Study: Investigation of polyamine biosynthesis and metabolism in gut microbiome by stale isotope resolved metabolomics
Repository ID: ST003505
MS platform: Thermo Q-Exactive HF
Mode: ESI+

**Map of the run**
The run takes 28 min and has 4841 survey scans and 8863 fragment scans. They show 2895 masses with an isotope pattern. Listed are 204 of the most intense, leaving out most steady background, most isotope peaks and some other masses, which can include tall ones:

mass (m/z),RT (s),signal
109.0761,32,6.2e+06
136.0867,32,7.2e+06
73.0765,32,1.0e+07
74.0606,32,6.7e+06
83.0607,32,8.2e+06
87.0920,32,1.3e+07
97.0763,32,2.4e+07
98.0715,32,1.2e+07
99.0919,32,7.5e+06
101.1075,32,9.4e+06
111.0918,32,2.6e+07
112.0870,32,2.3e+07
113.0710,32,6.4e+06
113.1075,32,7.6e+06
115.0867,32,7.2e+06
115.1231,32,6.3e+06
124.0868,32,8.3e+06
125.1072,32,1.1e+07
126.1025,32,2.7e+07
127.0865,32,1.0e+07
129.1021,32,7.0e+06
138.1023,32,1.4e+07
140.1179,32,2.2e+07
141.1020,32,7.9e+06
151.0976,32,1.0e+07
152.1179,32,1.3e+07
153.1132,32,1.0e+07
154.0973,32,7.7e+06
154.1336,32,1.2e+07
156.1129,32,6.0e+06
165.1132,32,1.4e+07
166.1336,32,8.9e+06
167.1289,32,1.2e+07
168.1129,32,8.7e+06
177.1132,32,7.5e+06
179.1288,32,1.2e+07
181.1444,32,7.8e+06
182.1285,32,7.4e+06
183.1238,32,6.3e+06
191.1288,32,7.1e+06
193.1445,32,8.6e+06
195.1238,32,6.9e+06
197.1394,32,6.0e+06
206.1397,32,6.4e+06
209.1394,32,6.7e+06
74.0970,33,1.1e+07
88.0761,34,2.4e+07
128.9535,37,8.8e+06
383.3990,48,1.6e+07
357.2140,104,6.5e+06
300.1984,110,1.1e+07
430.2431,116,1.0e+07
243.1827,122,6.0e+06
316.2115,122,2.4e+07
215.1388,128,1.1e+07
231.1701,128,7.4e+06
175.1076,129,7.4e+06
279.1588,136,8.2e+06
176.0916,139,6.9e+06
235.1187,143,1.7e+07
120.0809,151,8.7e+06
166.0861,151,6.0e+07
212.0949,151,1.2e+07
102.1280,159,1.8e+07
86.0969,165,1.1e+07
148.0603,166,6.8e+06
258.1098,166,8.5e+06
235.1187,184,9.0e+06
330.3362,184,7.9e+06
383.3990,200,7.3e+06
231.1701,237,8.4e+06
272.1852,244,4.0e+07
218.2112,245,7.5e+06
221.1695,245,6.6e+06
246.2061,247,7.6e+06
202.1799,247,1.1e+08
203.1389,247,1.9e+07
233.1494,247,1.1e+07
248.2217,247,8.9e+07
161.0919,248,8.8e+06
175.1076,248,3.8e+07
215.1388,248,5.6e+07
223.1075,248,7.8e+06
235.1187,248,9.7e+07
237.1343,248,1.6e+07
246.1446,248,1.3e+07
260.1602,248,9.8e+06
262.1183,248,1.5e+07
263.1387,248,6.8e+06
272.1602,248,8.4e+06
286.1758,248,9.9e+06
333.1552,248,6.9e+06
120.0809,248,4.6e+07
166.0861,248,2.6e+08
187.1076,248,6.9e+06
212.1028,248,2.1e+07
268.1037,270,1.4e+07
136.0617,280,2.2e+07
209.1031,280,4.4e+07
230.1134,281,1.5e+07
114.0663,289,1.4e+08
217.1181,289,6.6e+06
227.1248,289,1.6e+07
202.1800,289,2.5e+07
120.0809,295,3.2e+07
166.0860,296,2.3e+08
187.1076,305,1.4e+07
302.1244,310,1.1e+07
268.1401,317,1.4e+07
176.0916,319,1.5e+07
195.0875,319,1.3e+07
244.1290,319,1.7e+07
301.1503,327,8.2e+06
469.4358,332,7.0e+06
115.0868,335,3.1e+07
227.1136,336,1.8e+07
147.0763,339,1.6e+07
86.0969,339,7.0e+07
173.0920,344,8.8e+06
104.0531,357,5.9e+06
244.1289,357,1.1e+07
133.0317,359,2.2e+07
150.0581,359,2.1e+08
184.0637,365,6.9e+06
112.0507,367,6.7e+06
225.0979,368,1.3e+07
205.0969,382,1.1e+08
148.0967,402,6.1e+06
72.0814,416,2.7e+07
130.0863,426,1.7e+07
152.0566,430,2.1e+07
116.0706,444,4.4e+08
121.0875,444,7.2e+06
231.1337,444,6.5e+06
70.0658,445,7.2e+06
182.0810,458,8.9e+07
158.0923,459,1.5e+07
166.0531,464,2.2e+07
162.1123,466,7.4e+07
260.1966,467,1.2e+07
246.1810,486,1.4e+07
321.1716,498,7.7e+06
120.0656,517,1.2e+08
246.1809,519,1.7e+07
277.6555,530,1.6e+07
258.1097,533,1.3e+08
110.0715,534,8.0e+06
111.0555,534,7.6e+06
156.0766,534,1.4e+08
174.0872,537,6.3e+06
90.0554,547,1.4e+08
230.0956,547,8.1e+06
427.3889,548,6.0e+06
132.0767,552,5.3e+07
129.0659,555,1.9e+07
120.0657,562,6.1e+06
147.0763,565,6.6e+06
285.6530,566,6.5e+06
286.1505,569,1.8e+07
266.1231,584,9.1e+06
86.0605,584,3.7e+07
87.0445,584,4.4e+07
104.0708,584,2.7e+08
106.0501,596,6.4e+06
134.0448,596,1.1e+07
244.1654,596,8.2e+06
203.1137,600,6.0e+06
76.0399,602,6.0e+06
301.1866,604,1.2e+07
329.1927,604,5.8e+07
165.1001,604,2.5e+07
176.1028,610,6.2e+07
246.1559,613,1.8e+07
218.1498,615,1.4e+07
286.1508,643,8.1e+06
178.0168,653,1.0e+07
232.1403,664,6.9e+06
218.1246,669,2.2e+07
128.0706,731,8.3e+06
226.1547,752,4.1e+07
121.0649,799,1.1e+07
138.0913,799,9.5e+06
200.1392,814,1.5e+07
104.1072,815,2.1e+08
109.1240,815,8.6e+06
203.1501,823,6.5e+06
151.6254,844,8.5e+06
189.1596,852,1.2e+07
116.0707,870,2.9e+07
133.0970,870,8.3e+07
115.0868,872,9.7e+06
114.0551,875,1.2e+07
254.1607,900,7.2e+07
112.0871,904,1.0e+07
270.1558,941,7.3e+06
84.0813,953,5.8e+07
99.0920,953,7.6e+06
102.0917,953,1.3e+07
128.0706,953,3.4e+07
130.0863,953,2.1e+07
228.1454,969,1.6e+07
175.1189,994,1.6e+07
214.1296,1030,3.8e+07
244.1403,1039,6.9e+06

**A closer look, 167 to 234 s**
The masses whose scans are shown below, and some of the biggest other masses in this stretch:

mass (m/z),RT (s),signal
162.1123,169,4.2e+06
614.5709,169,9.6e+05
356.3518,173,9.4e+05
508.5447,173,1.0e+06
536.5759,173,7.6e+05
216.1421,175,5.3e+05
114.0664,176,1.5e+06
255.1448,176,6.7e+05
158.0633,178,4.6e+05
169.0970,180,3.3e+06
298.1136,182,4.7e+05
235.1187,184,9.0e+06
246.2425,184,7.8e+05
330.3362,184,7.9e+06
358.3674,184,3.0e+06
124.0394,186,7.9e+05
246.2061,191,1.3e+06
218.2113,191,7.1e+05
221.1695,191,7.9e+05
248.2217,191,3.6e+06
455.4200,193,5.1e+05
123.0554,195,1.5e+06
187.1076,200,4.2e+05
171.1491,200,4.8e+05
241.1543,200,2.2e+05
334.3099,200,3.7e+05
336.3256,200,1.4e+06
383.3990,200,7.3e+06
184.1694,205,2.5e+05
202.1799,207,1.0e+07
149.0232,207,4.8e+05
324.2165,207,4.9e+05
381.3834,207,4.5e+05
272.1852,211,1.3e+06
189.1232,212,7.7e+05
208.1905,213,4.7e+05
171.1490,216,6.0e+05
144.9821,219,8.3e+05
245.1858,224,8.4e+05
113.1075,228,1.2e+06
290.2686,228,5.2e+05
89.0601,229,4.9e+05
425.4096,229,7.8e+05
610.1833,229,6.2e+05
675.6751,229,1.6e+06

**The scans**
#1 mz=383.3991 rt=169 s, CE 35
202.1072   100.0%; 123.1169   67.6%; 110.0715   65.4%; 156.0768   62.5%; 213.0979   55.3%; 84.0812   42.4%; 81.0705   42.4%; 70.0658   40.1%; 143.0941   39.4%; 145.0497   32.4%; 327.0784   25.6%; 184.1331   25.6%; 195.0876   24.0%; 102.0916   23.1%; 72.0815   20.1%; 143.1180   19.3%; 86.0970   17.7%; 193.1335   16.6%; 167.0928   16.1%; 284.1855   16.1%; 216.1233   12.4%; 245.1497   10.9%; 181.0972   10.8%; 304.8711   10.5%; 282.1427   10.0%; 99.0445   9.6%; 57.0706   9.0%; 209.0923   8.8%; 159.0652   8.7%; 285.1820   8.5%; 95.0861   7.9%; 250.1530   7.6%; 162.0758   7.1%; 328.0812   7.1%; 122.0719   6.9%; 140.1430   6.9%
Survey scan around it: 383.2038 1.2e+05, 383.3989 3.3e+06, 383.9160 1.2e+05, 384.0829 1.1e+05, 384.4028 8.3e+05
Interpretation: Tentative composition C24H51N2O+. Another ion of the same compound would help confirm this. Some main peaks are unassigned, so the spectrum may be mixed.

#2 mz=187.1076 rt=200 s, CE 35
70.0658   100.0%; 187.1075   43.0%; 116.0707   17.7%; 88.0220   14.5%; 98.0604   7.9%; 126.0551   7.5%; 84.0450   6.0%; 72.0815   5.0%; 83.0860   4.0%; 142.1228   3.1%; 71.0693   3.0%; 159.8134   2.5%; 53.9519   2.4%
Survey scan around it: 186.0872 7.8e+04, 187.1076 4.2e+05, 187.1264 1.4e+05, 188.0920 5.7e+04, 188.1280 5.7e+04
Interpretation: Composition C8H15N2O3+; not identified further. Likely class: Carboxylic acids and derivatives.
Fragment ions: 70.0658 C4H8N+; 72.0815 C4H10N+; 84.0450 C4H6NO+; 98.0604 C5H8NO+ (C3H7NO2 lost); 116.0707 C5H10NO2+ (C3H5NO lost); 126.0551 C6H8NO2+ (C2H7NO lost); 187.1075 precursor

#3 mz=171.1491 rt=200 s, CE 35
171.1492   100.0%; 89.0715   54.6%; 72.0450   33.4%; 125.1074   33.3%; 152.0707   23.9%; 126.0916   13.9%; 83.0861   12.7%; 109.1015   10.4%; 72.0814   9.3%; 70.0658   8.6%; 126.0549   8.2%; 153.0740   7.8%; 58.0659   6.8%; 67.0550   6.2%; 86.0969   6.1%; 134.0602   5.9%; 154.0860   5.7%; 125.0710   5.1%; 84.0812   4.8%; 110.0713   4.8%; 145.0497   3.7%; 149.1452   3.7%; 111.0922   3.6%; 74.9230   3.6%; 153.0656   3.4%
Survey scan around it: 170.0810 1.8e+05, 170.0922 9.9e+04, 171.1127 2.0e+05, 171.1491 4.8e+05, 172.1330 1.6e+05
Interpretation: Composition C9H19N2O+; not identified further.
Fragment ions: 58.0659 C3H8N+; 67.0550 C5H7+; 70.0658 C4H8N+; 72.0450 C3H6NO+ (C6H13N lost); 72.0814 C4H10N+ (C5H9NO lost); 83.0861 C6H11+ (C3H8N2O lost); 84.0812 C5H10N+ (C4H9NO lost); 86.0969 C5H12N+ (C4H7NO lost); 89.0715 C3H9N2O+ (C6H10 lost); 109.1015 C8H13+ (CH6N2O lost); 111.0922 C6H11N2+ (C3H8O lost); 125.1074 C7H13N2+ (C2H6O lost); 126.0916 C7H12NO+ (C2H7N lost); 171.1492 precursor

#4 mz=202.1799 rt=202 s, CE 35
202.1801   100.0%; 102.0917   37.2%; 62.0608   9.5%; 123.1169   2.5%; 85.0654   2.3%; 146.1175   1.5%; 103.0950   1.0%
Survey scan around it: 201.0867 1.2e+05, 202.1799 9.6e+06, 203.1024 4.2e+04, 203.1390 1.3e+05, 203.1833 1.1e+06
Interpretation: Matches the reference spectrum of 4-Hydroxy-1-(2-hydroxyethyl)-2,2,6,6-tetramethylpiperidine. Formula C11H23NO2, ion [M+H]+, structure CC1(C)CC(O)CC(C)(C)N1CCO.
Fragment ions: 62.0608 C2H8NO+; 85.0654 C5H9O+; 102.0917 C5H12NO+; 123.1169 C9H15+; 146.1175 C7H16NO2+ (C4H8 lost); 202.1801 precursor

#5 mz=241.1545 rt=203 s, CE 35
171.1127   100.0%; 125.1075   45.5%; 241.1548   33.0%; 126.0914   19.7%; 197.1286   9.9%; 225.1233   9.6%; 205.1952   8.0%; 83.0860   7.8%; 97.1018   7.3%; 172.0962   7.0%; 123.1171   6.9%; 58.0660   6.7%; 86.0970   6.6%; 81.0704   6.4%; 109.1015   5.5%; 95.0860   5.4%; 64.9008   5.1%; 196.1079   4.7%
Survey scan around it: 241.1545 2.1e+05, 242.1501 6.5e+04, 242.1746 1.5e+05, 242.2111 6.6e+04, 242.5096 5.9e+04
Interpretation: Composition C12H21N2O3+; not identified further. Likely class: Carboxylic acids and derivatives.
Fragment ions: 58.0660 C3H8N+; 81.0704 C6H9+; 83.0860 C6H11+; 86.0970 C5H12N+; 95.0860 C7H11+; 97.1018 C7H13+; 109.1015 C8H13+; 123.1171 C9H15+; 125.1075 C7H13N2+; 126.0914 C7H12NO+; 171.1127 C8H15N2O2+ (C4H6O lost); 172.0962 C8H14NO3+ (C4H7N lost); 197.1286 C10H17N2O2+ (C2H4O lost); 225.1233 C11H17N2O3+ (CH4 lost); 241.1548 precursor

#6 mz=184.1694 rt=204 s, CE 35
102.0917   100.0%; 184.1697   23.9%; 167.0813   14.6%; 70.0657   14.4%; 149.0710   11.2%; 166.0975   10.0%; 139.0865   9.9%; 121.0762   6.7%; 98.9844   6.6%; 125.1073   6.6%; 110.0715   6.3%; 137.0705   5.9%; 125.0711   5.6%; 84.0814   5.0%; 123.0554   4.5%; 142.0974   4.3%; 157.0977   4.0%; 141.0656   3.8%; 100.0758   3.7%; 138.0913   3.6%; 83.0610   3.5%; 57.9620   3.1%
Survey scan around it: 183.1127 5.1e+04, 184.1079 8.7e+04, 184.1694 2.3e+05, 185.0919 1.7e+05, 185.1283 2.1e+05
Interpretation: Composition C11H22NO+; not identified further. Another ion of the same compound would help confirm this.
Fragment ions: 70.0657 C4H8N+; 84.0814 C5H10N+; 102.0917 C5H12NO+ (C6H10 lost); 184.1697 precursor

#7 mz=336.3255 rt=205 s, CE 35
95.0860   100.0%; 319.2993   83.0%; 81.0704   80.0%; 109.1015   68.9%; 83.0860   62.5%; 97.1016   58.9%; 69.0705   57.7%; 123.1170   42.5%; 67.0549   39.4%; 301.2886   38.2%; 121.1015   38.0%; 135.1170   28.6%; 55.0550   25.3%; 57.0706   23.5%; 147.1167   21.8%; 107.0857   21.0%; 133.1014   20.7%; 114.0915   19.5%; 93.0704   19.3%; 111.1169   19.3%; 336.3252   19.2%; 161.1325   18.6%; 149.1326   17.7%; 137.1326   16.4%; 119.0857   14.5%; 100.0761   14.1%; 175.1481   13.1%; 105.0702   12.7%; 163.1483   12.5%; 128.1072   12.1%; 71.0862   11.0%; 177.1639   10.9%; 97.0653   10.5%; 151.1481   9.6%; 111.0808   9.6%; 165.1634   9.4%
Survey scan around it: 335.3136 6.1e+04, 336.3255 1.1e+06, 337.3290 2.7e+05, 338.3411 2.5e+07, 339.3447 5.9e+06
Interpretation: C22H42NO+; most likely C22H41NO as [M+H]+. No structure assigned.
Fragment ions: 55.0550 C4H7+; 57.0706 C4H9+; 67.0549 C5H7+; 69.0705 C5H9+; 71.0862 C5H11+; 81.0704 C6H9+; 83.0860 C6H11+; 93.0704 C7H9+; 95.0860 C7H11+; 97.0653 C6H9O+; 97.1016 C7H13+; 100.0761 C5H10NO+; 105.0702 C8H9+; 107.0857 C8H11+; 109.1015 C8H13+; 111.0808 C7H11O+; 111.1169 C8H15+; 114.0915 C6H12NO+; 119.0857 C9H11+; 121.1015 C9H13+; 123.1170 C9H15+; 128.1072 C7H14NO+; 133.1014 C10H13+; 135.1170 C10H15+; 137.1326 C10H17+; 147.1167 C11H15+; 149.1326 C11H17+; 151.1481 C11H19+; 161.1325 C12H17+; 163.1483 C12H19+; 165.1634 C12H21+; 175.1481 C13H19+; 177.1639 C13H21+; 319.2993 C22H39O+ (NH3 lost); 336.3252 precursor

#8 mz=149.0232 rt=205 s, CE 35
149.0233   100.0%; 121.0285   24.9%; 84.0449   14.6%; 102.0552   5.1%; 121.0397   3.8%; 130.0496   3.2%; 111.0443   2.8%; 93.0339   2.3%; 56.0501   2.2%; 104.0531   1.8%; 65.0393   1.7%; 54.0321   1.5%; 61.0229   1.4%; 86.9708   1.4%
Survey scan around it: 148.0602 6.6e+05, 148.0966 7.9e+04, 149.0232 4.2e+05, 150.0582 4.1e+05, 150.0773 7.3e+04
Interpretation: Composition C8H5O3+; not identified further. May be an in-source fragment.

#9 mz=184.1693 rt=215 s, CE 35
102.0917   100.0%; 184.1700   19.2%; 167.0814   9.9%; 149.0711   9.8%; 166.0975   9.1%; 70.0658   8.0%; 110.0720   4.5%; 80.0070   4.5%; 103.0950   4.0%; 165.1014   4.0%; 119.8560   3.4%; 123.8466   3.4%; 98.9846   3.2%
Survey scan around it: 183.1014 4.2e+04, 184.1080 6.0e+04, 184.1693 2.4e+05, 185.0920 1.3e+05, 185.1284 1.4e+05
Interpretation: Composition C11H22NO+; not identified further. Another ion of the same compound would help confirm this.
Fragment ions: 70.0658 C4H8N+; 102.0917 C5H12NO+ (C6H10 lost); 184.1700 precursor

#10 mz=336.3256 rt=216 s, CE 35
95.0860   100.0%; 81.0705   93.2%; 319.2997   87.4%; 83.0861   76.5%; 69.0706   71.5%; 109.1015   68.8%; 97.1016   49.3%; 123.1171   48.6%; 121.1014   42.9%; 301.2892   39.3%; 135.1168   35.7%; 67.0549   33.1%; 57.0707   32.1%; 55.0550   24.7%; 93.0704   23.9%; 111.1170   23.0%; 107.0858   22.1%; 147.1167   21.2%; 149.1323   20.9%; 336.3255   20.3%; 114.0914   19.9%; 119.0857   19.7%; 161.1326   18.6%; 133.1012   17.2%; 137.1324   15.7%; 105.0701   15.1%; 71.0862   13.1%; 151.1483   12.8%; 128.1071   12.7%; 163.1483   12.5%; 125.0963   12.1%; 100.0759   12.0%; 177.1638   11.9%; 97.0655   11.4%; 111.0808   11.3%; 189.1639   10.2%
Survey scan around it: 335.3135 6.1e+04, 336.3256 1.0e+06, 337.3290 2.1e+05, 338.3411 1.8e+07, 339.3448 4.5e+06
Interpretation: C22H42NO+; most likely C22H41NO as [M+H]+. No structure assigned.
Fragment ions: 55.0550 C4H7+; 57.0707 C4H9+; 67.0549 C5H7+; 69.0706 C5H9+; 71.0862 C5H11+; 81.0705 C6H9+; 83.0861 C6H11+; 93.0704 C7H9+; 95.0860 C7H11+; 97.0655 C6H9O+; 97.1016 C7H13+; 100.0759 C5H10NO+; 105.0701 C8H9+; 107.0858 C8H11+; 109.1015 C8H13+; 111.0808 C7H11O+; 111.1170 C8H15+; 114.0914 C6H12NO+; 119.0857 C9H11+; 121.1014 C9H13+; 123.1171 C9H15+; 125.0963 C8H13O+; 128.1071 C7H14NO+; 133.1012 C10H13+; 135.1168 C10H15+; 137.1324 C10H17+; 147.1167 C11H15+; 149.1323 C11H17+; 151.1483 C11H19+; 161.1326 C12H17+; 163.1483 C12H19+; 177.1638 C13H21+; 301.2892 C22H37+ (H2O + NH3 lost); 319.2997 C22H39O+ (NH3 lost); 336.3255 precursor

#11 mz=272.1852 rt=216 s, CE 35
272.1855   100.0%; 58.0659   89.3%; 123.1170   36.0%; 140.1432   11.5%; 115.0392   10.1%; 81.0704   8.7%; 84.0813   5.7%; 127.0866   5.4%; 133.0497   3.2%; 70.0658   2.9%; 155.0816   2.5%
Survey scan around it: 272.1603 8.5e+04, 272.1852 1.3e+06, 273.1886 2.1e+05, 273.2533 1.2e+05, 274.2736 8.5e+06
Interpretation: C14H26NO4+; most likely C14H25NO4 as [M+H]+. No structure assigned. Likely class: Fatty Acyls.
Fragment ions: 58.0659 C3H8N+; 81.0704 C6H9+; 84.0813 C5H10N+; 115.0392 C5H7O3+; 123.1170 C9H15+; 140.1432 C9H18N+; 272.1855 precursor
Possible structures for C14H25NO4 [M+H]+ (probability): COC(=O)CCC(=O)OC1CC(C)(C)NC(C)(C)C1: 25%; CC1(C)CC(OC(=O)CCCC(=O)O)CC(C)(C)N1: 23%; CC(CC(=O)OC1CC(C)(C)NC(C)(C)C1)C(=O)O: 4%; other: 48%

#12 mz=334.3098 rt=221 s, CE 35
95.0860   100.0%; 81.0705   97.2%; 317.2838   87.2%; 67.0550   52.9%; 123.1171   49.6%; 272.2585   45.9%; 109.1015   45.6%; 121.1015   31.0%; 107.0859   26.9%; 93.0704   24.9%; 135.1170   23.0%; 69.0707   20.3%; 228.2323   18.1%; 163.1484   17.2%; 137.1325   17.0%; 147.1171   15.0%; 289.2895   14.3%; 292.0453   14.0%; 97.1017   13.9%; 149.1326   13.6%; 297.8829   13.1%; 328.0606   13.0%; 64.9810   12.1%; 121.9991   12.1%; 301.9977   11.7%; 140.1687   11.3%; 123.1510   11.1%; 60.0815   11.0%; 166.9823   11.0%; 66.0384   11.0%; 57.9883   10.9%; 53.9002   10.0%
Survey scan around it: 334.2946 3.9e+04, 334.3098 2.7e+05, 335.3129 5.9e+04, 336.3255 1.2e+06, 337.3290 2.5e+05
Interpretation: Composition C22H40NO+; not identified further.
Fragment ions: 60.0815 C3H10N+; 67.0550 C5H7+; 69.0707 C5H9+; 81.0705 C6H9+; 93.0704 C7H9+; 95.0860 C7H11+; 97.1017 C7H13+; 107.0859 C8H11+; 109.1015 C8H13+; 121.1015 C9H13+; 123.1171 C9H15+; 135.1170 C10H15+; 137.1325 C10H17+; 147.1171 C11H15+; 149.1326 C11H17+; 163.1484 C12H19+; 228.2323 C14H30NO+; 289.2895 C21H37+ (CH3NO lost); 317.2838 C22H37O+ (NH3 lost)

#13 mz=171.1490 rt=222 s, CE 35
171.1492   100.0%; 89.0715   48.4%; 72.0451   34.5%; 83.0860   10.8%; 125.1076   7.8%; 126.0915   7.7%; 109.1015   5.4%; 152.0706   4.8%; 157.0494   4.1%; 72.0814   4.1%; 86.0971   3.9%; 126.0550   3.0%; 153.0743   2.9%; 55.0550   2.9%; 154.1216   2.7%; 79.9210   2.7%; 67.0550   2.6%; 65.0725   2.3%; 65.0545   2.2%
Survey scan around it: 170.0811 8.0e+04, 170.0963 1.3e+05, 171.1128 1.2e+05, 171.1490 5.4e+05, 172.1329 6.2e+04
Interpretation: Composition C9H19N2O+; not identified further.
Fragment ions: 55.0550 C4H7+; 67.0550 C5H7+; 72.0451 C3H6NO+ (C6H13N lost); 72.0814 C4H10N+ (C5H9NO lost); 83.0860 C6H11+ (C3H8N2O lost); 86.0971 C5H12N+ (C4H7NO lost); 89.0715 C3H9N2O+ (C6H10 lost); 109.1015 C8H13+ (CH6N2O lost); 125.1076 C7H13N2+ (C2H6O lost); 126.0915 C7H12NO+ (C2H7N lost); 171.1492 precursor

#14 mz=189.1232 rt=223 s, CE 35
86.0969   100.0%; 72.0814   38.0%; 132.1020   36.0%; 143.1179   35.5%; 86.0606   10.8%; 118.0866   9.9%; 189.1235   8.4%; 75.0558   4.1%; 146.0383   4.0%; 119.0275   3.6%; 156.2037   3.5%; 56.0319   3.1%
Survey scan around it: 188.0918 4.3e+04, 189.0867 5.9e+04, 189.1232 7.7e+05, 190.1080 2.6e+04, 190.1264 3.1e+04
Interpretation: C8H17N2O3+; most likely C8H16N2O3 as [M+H]+. No structure assigned. Likely class: Carboxylic acids and derivatives.
Fragment ions: 72.0814 C4H10N+; 75.0558 C2H7N2O+; 86.0606 C4H8NO+; 86.0969 C5H12N+; 118.0866 C5H12NO2+ (C3H5NO lost); 132.1020 C6H14NO2+ (C2H3NO lost); 143.1179 C7H15N2O+ (CH2O2 lost); 189.1235 precursor
Possible structures for C8H16N2O3 [M+H]+ (probability): Gly-Ile, CCC(C)C(NC(=O)CN)C(=O)O: 13%; Gly-Leu, CC(C)CC(NC(=O)CN)C(=O)O: 12%; other: 75%

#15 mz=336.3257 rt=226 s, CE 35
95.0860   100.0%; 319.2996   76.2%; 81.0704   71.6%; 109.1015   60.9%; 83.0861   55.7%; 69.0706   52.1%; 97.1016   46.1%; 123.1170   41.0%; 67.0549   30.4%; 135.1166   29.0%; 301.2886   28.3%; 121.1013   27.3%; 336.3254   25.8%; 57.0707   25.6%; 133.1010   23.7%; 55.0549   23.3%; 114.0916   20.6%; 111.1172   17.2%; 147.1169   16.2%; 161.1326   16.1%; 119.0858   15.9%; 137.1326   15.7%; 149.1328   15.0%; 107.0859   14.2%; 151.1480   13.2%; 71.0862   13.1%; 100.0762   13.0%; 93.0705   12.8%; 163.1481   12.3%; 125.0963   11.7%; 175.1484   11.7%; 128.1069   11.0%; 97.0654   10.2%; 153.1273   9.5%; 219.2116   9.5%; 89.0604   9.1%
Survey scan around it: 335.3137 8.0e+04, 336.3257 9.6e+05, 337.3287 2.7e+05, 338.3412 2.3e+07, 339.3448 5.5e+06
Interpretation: C22H42NO+; most likely C22H41NO as [M+H]+. No structure assigned.
Fragment ions: 55.0549 C4H7+; 57.0707 C4H9+; 67.0549 C5H7+; 69.0706 C5H9+; 71.0862 C5H11+; 81.0704 C6H9+; 83.0861 C6H11+; 93.0705 C7H9+; 95.0860 C7H11+; 97.0654 C6H9O+; 97.1016 C7H13+; 100.0762 C5H10NO+; 107.0859 C8H11+; 109.1015 C8H13+; 111.1172 C8H15+; 114.0916 C6H12NO+; 119.0858 C9H11+; 121.1013 C9H13+; 123.1170 C9H15+; 125.0963 C8H13O+; 128.1069 C7H14NO+; 133.1010 C10H13+; 135.1166 C10H15+; 137.1326 C10H17+; 147.1169 C11H15+; 149.1328 C11H17+; 151.1480 C11H19+; 153.1273 C10H17O+; 161.1326 C12H17+; 163.1481 C12H19+; 175.1484 C13H19+; 219.2116 C16H27+; 319.2996 C22H39O+ (NH3 lost); 336.3254 precursor

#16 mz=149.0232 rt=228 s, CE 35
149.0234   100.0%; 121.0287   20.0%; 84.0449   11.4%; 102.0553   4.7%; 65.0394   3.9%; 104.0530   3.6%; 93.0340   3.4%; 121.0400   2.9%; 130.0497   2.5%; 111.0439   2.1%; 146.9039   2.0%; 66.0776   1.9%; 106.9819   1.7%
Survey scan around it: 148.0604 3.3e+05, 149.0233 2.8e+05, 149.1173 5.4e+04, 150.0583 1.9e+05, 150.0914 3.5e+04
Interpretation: Composition C8H5O3+; not identified further. May be an in-source fragment.
Fragment ions: 65.0394 C5H5+ (C3O3 lost); 93.0340 C6H5O+ (C2O2 lost); 121.0287 C7H5O2+ (CO lost); 149.0234 precursor

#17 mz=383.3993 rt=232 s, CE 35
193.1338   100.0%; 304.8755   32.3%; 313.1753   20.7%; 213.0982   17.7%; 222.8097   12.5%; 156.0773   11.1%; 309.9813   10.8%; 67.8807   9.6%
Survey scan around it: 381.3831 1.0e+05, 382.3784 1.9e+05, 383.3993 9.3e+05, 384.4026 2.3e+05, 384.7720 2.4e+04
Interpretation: Composition C24H51N2O+; not identified further. Another ion of the same compound would help confirm this. Some main peaks are unassigned, so the spectrum may be mixed.

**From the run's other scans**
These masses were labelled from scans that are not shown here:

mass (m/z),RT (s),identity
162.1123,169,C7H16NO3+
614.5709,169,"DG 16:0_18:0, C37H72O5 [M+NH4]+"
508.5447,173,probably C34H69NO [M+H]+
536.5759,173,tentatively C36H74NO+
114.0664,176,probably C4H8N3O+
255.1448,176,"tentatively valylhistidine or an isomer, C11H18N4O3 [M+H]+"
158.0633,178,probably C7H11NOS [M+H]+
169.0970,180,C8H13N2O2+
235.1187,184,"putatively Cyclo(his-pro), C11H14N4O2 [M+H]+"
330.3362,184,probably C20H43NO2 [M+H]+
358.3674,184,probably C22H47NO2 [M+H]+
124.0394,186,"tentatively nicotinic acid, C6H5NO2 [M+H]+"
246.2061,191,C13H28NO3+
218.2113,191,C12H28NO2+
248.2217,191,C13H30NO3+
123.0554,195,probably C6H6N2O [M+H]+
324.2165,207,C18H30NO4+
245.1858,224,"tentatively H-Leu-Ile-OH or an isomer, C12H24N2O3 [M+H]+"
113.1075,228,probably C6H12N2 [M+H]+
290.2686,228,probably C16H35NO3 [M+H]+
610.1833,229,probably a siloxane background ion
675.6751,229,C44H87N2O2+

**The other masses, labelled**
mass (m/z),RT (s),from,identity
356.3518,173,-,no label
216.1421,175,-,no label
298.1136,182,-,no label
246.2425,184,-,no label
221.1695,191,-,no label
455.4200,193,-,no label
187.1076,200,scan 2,C8H15N2O3+
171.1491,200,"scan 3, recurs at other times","C9H19N2O+ (perhaps background, or a peak's tail)"
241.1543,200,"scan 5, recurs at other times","C12H21N2O3+ (perhaps background, or a peak's tail)"
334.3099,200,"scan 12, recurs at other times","C22H40NO+ (perhaps background, or a peak's tail)"
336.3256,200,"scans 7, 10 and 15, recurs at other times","probably C22H41NO [M+H]+ (perhaps background, or a peak's tail)"
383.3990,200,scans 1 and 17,tentatively C24H51N2O+ (the spectrum may be mixed)
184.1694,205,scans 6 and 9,probably C11H22NO+
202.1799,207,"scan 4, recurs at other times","putatively 4-Hydroxy-1-(2-hydroxyethyl)-2,2,6,6-tetramethylpiperidine, C11H23NO2 [M+H]+, usually a lab contaminant (perhaps background, or a peak's tail)"
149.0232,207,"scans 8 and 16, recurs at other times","probably C8H5O3+ (perhaps background, or a peak's tail)"
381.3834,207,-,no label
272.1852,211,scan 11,probably C14H25NO4 [M+H]+
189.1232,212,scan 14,probably C8H16N2O3 [M+H]+
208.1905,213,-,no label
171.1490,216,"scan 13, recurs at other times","C9H19N2O+ (perhaps background, or a peak's tail)"
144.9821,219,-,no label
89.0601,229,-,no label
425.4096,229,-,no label